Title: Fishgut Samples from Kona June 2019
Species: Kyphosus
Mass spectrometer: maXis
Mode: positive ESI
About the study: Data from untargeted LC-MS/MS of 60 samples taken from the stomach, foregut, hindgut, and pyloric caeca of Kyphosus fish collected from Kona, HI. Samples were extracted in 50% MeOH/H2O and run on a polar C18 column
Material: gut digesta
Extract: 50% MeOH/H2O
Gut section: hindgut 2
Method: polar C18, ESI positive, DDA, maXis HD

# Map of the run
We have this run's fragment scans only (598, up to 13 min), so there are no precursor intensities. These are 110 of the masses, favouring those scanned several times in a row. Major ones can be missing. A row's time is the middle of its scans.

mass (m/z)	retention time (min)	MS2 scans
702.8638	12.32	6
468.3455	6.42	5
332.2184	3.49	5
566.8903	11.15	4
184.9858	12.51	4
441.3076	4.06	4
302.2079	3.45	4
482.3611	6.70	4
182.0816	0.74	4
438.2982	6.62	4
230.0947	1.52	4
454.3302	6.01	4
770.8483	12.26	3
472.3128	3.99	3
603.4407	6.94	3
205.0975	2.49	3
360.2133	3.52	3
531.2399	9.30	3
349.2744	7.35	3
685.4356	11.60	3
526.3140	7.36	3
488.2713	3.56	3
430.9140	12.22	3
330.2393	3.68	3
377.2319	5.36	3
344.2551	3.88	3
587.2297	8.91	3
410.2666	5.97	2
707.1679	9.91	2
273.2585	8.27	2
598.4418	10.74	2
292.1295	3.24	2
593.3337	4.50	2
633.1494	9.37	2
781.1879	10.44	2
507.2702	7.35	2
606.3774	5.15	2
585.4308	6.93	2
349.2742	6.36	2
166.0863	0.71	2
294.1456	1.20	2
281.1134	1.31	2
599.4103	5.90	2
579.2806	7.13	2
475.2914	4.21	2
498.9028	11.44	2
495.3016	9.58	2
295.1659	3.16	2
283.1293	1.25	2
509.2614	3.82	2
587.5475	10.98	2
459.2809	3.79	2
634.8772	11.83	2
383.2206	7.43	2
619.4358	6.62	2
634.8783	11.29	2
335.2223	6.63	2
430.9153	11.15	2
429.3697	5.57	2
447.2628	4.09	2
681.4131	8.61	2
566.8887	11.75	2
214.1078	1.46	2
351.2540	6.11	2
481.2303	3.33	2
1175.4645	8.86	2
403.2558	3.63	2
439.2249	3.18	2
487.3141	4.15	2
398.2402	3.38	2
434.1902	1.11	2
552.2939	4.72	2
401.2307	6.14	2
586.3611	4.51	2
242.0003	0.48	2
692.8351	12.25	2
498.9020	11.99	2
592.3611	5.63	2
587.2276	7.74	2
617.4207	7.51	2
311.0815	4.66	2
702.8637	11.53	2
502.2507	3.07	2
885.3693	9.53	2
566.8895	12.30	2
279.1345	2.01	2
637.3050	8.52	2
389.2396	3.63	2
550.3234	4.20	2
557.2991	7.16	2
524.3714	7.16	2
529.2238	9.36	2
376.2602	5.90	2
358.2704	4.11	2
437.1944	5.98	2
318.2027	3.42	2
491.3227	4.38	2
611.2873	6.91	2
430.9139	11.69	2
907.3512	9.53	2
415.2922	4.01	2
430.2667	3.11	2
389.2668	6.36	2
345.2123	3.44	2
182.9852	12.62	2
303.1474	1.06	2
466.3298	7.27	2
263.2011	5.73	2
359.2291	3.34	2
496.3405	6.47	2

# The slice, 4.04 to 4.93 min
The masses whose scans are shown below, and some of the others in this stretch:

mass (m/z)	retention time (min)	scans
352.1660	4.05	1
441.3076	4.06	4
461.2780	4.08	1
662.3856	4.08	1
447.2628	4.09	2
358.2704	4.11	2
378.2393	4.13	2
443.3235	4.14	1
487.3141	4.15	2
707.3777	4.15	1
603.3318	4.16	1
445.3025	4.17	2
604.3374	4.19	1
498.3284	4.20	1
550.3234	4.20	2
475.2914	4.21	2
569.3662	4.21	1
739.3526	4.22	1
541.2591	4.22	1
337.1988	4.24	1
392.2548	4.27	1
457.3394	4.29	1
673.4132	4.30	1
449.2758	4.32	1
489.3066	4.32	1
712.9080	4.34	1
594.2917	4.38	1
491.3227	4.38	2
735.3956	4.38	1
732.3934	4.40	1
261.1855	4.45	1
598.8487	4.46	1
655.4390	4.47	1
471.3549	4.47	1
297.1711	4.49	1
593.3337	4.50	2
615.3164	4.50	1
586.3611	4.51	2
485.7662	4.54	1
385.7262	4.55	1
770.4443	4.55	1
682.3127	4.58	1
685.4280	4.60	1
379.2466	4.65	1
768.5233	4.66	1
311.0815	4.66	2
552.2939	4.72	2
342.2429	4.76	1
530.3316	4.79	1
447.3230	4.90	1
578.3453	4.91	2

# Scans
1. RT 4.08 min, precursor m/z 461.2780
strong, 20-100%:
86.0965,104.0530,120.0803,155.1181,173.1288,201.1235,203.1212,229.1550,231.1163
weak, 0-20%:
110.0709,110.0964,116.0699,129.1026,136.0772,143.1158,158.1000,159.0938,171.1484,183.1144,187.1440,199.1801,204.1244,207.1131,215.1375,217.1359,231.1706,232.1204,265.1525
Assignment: Low-mass fragments fit 129.1026 C6H13N2O+, 120.0803 C8H10N+, 110.0964 C7H12N+, 110.0709 C5H8N3+, 86.0965 C5H12N+. Possible markers: 120.0803 (phenylalanine immonium), 110.0709 (histidine immonium), 86.0965 (leucine or isoleucine immonium). Formula: undetermined. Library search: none.

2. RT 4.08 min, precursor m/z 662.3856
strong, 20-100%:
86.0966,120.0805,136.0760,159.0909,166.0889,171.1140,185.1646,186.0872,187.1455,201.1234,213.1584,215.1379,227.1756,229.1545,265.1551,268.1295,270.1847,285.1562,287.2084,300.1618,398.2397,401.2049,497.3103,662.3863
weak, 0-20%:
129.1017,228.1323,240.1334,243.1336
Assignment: Low-mass fragments fit 136.0760 C8H10NO+, 120.0805 C8H10N+, 86.0966 C5H12N+. Possible markers: 136.0760 (tyrosine immonium), 120.0805 (phenylalanine immonium), 86.0966 (leucine or isoleucine immonium). Formula: undetermined. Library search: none.

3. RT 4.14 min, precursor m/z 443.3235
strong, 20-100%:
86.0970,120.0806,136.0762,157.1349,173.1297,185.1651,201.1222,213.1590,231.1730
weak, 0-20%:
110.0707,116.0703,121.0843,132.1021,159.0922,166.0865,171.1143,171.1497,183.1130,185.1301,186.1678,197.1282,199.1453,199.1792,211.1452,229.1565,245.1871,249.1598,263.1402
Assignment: Best ion formula, uncertain: C22H43N4O5+.
Assigned peaks:
- 86.0970 C5H12N+
- 110.0707 C5H8N3+
- 116.0703 C5H10NO2+
- 120.0806 C8H10N+
- 132.1021 C6H14NO2+
- 136.0762 C8H10NO+
- 157.1349 C8H17N2O+
- 159.0922 C10H11N2+
- 166.0865 C9H12NO2+
- 171.1497 C9H19N2O+
- 173.1297 C8H17N2O2+
- 183.1130 C9H15N2O2+
- 185.1651 C10H21N2O+
- 197.1282 C10H17N2O2+
- 199.1453 C10H19N2O2+
- 211.1452 C11H19N2O2+
- 231.1730 C14H21N3+•
- 245.1871 C12H25N2O3+

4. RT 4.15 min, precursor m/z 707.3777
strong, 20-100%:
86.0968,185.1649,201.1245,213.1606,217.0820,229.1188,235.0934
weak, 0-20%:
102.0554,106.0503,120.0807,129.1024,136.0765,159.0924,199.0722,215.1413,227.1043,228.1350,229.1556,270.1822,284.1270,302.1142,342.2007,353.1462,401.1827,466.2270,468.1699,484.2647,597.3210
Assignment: Low-mass fragments fit 159.0924 C10H11N2+, 136.0765 C8H10NO+, 120.0807 C8H10N+, 106.0503 C3H8NO3+, 102.0554 C4H8NO2+, 86.0968 C5H12N+. Possible markers: 136.0765 (tyrosine immonium), 86.0968 (leucine or isoleucine immonium). Formula: undetermined. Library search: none.

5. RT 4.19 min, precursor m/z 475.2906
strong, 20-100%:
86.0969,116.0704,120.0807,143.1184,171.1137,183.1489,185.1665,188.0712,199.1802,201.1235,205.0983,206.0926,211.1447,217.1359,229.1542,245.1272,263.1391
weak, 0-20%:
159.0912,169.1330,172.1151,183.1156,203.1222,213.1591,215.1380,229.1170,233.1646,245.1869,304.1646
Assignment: Best ion formula, uncertain: C25H39N4O5+.
Assigned peaks:
- 86.0969 C5H12N+
- 116.0704 C5H10NO2+
- 120.0807 C8H10N+
- 143.1184 C7H15N2O+
- 159.0912 C10H11N2+
- 169.1330 C9H17N2O+
- 171.1137 C8H15N2O2+
- 183.1489 C10H19N2O+
- 188.0712 C11H10NO2+
- 199.1802 C11H23N2O+
- 201.1235 C9H17N2O3+
- 205.0983 C11H13N2O2+
- 206.0926 C10H12N3O2+
- 211.1447 C11H19N2O2+
- 213.1591 C11H21N2O2+
- 229.1542 C11H21N2O3+
- 233.1646 C14H21N2O+
- 245.1869 C12H25N2O3+
- 263.1391 C14H19N2O3+
- 304.1646 C16H22N3O3+

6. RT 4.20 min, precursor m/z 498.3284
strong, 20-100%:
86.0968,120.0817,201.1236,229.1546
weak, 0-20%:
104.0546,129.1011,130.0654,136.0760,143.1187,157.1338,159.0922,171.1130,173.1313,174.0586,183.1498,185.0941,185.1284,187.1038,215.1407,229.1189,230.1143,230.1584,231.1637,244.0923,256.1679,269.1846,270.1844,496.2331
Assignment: C24H44N5O6+; most likely C24H43N5O6 as [M+H]+. No structure assigned. A better scan would help confirm this.
Assigned peaks:
- 86.0968 C5H12N+
- 120.0817 C8H10N+
- 130.0654 C9H8N+
- 136.0760 C8H10NO+
- 143.1187 C7H15N2O+
- 157.1338 C8H17N2O+
- 159.0922 C10H11N2+
- 171.1130 C8H15N2O2+
- 183.1498 C10H19N2O+
- 185.1284 C9H17N2O2+
- 201.1236 C9H17N2O3+
- 229.1189 C10H17N2O4+
- 229.1546 C11H21N2O3+
- 230.1143 C9H16N3O4+
- 244.0923 C9H14N3O5+

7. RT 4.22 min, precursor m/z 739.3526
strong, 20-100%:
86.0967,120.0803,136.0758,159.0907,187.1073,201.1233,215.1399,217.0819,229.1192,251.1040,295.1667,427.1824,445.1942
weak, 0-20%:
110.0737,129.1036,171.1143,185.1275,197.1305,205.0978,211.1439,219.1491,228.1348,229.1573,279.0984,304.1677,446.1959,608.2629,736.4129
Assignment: C33H51N6O13+; most likely C33H50N6O13 as [M+H]+. No structure assigned. Likely class: Polypeptides. A better scan would help confirm this.
Assigned peaks:
- 86.0967 C5H12N+
- 120.0803 C8H10N+
- 136.0758 C8H10NO+
- 187.1073 C8H15N2O3+
- 201.1233 C9H17N2O3+
- 205.0978 C11H13N2O2+
- 211.1439 C11H19N2O2+
- 215.1399 C10H19N2O3+
- 217.0819 C8H13N2O5+
- 219.1491 C13H19N2O+
- 228.1348 C10H18N3O3+
- 229.1573 C14H19N3+•
- 608.2629 C32H38N3O9+

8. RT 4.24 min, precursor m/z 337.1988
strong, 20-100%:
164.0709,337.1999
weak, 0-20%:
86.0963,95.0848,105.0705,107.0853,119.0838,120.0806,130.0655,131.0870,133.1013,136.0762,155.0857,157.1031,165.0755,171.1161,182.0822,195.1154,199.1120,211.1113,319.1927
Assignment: Low-mass fragments fit 155.0857 C12H11+, 136.0762 C8H10NO+, 133.1013 C10H13+, 130.0655 C9H8N+, 120.0806 C8H10N+, 107.0853 C8H11+, 105.0705 C8H9+, 86.0963 C5H12N+. Possible markers: 136.0762 (tyrosine immonium), 130.0655 (indole methylene), 120.0806 (phenylalanine immonium). Formula: undetermined. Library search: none.

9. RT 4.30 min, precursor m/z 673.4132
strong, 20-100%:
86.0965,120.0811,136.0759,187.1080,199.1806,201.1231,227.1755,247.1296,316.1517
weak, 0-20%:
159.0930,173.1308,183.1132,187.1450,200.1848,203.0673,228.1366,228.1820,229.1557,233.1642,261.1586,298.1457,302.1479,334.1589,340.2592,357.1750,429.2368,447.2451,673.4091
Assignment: Best ion formula, uncertain: C31H57N6O10+.
Assigned peaks:
- 86.0965 C5H12N+
- 120.0811 C8H10N+
- 136.0759 C8H10NO+
- 159.0930 C10H11N2+
- 183.1132 C9H15N2O2+
- 187.1080 C8H15N2O3+
- 187.1450 C9H19N2O2+
- 199.1806 C11H23N2O+
- 201.1231 C9H17N2O3+
- 227.1755 C12H23N2O2+
- 228.1820 C10H22N5O+
- 229.1557 C11H21N2O3+
- 298.1457 C18H20NO3+
- 316.1517 C13H22N3O6+
- 340.2592 C18H34N3O3+
- 447.2451 C19H35N4O8+
- 673.4091 C31H57N6O10+ precursor

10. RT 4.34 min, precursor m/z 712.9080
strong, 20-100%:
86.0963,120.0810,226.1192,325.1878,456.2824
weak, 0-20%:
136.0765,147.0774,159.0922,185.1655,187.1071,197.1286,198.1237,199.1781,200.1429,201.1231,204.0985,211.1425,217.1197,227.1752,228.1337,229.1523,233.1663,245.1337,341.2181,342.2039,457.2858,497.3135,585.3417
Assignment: Low-mass fragments fit 159.0922 C10H11N2+, 136.0765 C8H10NO+, 120.0810 C8H10N+, 86.0963 C5H12N+. Possible markers: 120.0810 (phenylalanine immonium), 86.0963 (leucine or isoleucine immonium). Formula: undetermined. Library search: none.

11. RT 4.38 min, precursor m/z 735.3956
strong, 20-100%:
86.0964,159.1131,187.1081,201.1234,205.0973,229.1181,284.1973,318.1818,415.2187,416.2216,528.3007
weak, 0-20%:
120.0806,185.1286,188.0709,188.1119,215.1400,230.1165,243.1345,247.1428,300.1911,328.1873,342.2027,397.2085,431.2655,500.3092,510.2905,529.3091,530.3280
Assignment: Low-mass fragments fit 120.0806 C8H10N+, 86.0964 C5H12N+. Possible markers: 86.0964 (leucine or isoleucine immonium). Formula: undetermined. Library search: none.

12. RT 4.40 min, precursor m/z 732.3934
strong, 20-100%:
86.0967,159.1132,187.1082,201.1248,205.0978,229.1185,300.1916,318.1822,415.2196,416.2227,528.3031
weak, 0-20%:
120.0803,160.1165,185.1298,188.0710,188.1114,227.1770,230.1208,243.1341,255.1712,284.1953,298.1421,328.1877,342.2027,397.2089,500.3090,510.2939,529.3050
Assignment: Low-mass fragments fit 159.1132 C7H15N2O2+, 120.0803 C8H10N+, 86.0967 C5H12N+. Possible markers: 86.0967 (leucine or isoleucine immonium). Formula: undetermined. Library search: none.

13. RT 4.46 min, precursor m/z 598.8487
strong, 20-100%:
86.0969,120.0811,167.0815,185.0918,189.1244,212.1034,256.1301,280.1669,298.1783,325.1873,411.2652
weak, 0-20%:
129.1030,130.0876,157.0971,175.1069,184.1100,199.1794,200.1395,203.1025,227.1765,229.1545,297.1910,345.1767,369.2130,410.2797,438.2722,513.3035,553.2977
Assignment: Low-mass fragments fit 129.1030 C6H13N2O+, 120.0811 C8H10N+, 86.0969 C5H12N+. Possible markers: 120.0811 (phenylalanine immonium), 86.0969 (leucine or isoleucine immonium). Formula: undetermined. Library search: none.

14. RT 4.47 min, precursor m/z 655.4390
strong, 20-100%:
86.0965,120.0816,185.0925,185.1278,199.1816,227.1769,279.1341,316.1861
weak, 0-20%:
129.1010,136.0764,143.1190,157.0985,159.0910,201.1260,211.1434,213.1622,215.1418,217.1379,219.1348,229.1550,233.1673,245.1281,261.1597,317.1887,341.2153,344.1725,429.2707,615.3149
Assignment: Low-mass fragments fit 143.1190 C7H15N2O+, 136.0764 C8H10NO+, 120.0816 C8H10N+, 86.0965 C5H12N+. Possible markers: 136.0764 (tyrosine immonium), 120.0816 (phenylalanine immonium), 86.0965 (leucine or isoleucine immonium). Formula: undetermined. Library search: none.

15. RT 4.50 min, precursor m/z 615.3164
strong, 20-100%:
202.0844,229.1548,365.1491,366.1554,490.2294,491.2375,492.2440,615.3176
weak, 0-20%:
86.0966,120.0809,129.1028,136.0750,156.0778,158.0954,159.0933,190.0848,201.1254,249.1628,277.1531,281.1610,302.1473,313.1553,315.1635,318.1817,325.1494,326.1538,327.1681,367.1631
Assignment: Best ion formula, uncertain: C33H44N4NaO6+.
Chance of each structure for C33H44N4O6 [M+Na]+:
- Urobilinogen, CCC1=C(C)C(Cc2[nH]c(Cc3[nH]c(CC4NC(=O)C(C)=C4CC)c(C)c3CCC(=O)O)c(CCC(=O)O)c2C)NC1=O, p=46%
- other, p=54%
Assigned peaks:
- 86.0966 C5H12N+
- 120.0809 C8H10N+
- 129.1028 C6H13N2O+
- 136.0750 C6H8N4+•
- 158.0954 C9H13NNa+
- 190.0848 C9H13NNaO2+
- 201.1254 C12H18NaO+
- 202.0844 C10H13NNaO2+
- 229.1548 C11H21N2O3+
- 277.1531 C13H22N2NaO3+
- 281.1610 C13H21N4O3+
- 302.1473 C14H21N3NaO3+
- 315.1635 C11H24N4NaO5+
- 318.1817 C17H24N3O3+
- 325.1494 C12H22N4NaO5+
- 492.2440 C32H32N2O3+•
- 615.3176 C33H44N4NaO6+ precursor

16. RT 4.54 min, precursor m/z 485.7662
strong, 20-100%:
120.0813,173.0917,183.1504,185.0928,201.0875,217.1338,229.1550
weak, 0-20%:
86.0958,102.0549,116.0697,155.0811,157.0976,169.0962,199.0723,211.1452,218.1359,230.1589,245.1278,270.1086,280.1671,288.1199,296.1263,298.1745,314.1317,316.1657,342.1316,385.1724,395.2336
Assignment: Low-mass fragments fit 173.0917 C7H13N2O3+, 157.0976 C7H13N2O2+, 120.0813 C8H10N+, 102.0549 C4H8NO2+, 86.0958 C5H12N+. Possible markers: 120.0813 (phenylalanine immonium). Formula: undetermined. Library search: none.

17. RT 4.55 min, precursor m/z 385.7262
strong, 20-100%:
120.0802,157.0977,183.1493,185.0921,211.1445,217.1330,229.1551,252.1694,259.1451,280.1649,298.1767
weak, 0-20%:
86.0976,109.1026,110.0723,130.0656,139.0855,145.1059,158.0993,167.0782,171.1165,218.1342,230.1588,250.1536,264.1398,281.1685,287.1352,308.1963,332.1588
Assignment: Low-mass fragments fit 171.1165 C13H15+, 157.0977 C7H13N2O2+, 130.0656 C9H8N+, 120.0802 C8H10N+. Possible markers: 120.0802 (phenylalanine immonium). Formula: undetermined. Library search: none.

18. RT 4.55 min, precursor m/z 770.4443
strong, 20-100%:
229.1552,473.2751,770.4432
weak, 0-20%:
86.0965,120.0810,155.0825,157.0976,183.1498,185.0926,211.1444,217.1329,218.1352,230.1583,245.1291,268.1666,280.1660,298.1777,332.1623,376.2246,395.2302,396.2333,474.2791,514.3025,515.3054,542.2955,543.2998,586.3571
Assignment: Low-mass fragments fit 157.0976 C7H13N2O2+, 86.0965 C5H12N+. Formula: undetermined. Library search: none.

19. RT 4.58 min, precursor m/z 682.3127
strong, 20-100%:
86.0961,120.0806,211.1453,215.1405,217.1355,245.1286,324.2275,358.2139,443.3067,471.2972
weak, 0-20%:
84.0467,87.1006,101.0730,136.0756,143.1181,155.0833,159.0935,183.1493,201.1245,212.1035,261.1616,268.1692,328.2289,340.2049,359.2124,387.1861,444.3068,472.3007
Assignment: Low-mass fragments fit 120.0806 C8H10N+, 86.0961 C5H12N+. Possible markers: 120.0806 (phenylalanine immonium), 86.0961 (leucine or isoleucine immonium). Formula: undetermined. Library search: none.

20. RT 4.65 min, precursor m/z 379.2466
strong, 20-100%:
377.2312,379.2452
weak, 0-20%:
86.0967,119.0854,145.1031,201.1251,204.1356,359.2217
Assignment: Low-mass fragments fit 119.0854 C9H11+, 86.0967 C5H12N+. Possible markers: 86.0967 (leucine or isoleucine immonium). Formula: undetermined. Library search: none.

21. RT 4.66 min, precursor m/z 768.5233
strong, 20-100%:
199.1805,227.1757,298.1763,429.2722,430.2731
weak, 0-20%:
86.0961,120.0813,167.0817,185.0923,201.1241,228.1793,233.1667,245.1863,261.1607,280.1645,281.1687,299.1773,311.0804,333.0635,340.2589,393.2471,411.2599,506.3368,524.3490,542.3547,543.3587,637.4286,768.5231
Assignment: Low-mass fragments fit 120.0813 C8H10N+, 86.0961 C5H12N+. Formula: undetermined. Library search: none.

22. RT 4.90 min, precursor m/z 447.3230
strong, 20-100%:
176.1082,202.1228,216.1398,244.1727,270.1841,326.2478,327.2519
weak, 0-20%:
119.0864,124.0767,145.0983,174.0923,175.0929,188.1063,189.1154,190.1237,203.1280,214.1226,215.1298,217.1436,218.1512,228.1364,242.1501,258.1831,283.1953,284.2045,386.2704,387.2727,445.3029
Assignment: Low-mass fragments fit 124.0767 C7H10NO+, 119.0864 C9H11+. Formula: undetermined. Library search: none.

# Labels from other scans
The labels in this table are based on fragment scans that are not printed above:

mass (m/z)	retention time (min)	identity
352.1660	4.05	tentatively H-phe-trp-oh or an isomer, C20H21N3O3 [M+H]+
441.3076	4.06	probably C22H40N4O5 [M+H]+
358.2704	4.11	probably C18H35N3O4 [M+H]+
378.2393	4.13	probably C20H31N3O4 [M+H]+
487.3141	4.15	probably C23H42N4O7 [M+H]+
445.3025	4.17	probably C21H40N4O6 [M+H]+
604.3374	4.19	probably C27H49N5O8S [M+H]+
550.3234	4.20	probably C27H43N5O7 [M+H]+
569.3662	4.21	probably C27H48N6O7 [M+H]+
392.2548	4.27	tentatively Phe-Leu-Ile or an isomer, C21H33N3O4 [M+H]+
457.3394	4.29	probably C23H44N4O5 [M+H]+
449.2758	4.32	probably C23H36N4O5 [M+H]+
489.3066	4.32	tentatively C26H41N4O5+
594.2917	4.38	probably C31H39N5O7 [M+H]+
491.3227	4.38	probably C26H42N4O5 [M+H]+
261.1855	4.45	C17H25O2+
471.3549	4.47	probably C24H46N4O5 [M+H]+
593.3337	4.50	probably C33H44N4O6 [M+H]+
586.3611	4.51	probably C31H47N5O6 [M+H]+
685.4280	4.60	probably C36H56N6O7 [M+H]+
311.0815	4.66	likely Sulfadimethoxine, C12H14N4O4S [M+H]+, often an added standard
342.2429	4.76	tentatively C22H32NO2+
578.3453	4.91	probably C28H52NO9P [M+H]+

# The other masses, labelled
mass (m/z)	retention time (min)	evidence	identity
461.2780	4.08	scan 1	unknown
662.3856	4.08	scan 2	unknown
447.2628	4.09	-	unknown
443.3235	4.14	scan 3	tentatively C22H43N4O5+
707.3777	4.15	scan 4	unknown
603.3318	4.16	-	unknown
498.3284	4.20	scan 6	probably C24H43N5O6 [M+H]+
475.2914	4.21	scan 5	tentatively C25H39N4O5+
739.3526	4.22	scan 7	probably C33H50N6O13 [M+H]+
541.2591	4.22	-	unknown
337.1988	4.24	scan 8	unknown
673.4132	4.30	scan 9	tentatively C31H57N6O10+
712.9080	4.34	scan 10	unknown
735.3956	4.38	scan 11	unknown
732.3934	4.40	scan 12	unknown
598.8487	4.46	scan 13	unknown
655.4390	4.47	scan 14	unknown
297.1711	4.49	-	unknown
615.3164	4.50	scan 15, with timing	probably [M+Na]+ of the molecule that gives 593.3337 (C33H44N4O6)
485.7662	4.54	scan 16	unknown
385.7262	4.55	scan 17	unknown
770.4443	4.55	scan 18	unknown
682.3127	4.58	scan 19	unknown
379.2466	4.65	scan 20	unknown
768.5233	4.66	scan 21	unknown
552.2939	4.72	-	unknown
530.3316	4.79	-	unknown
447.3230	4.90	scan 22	unknown

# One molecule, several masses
- At 4.50 min, 2 masses probably come from one molecule, C33H44N4O6: 593.3337 [M+H]+ and 615.3164 [M+Na]+.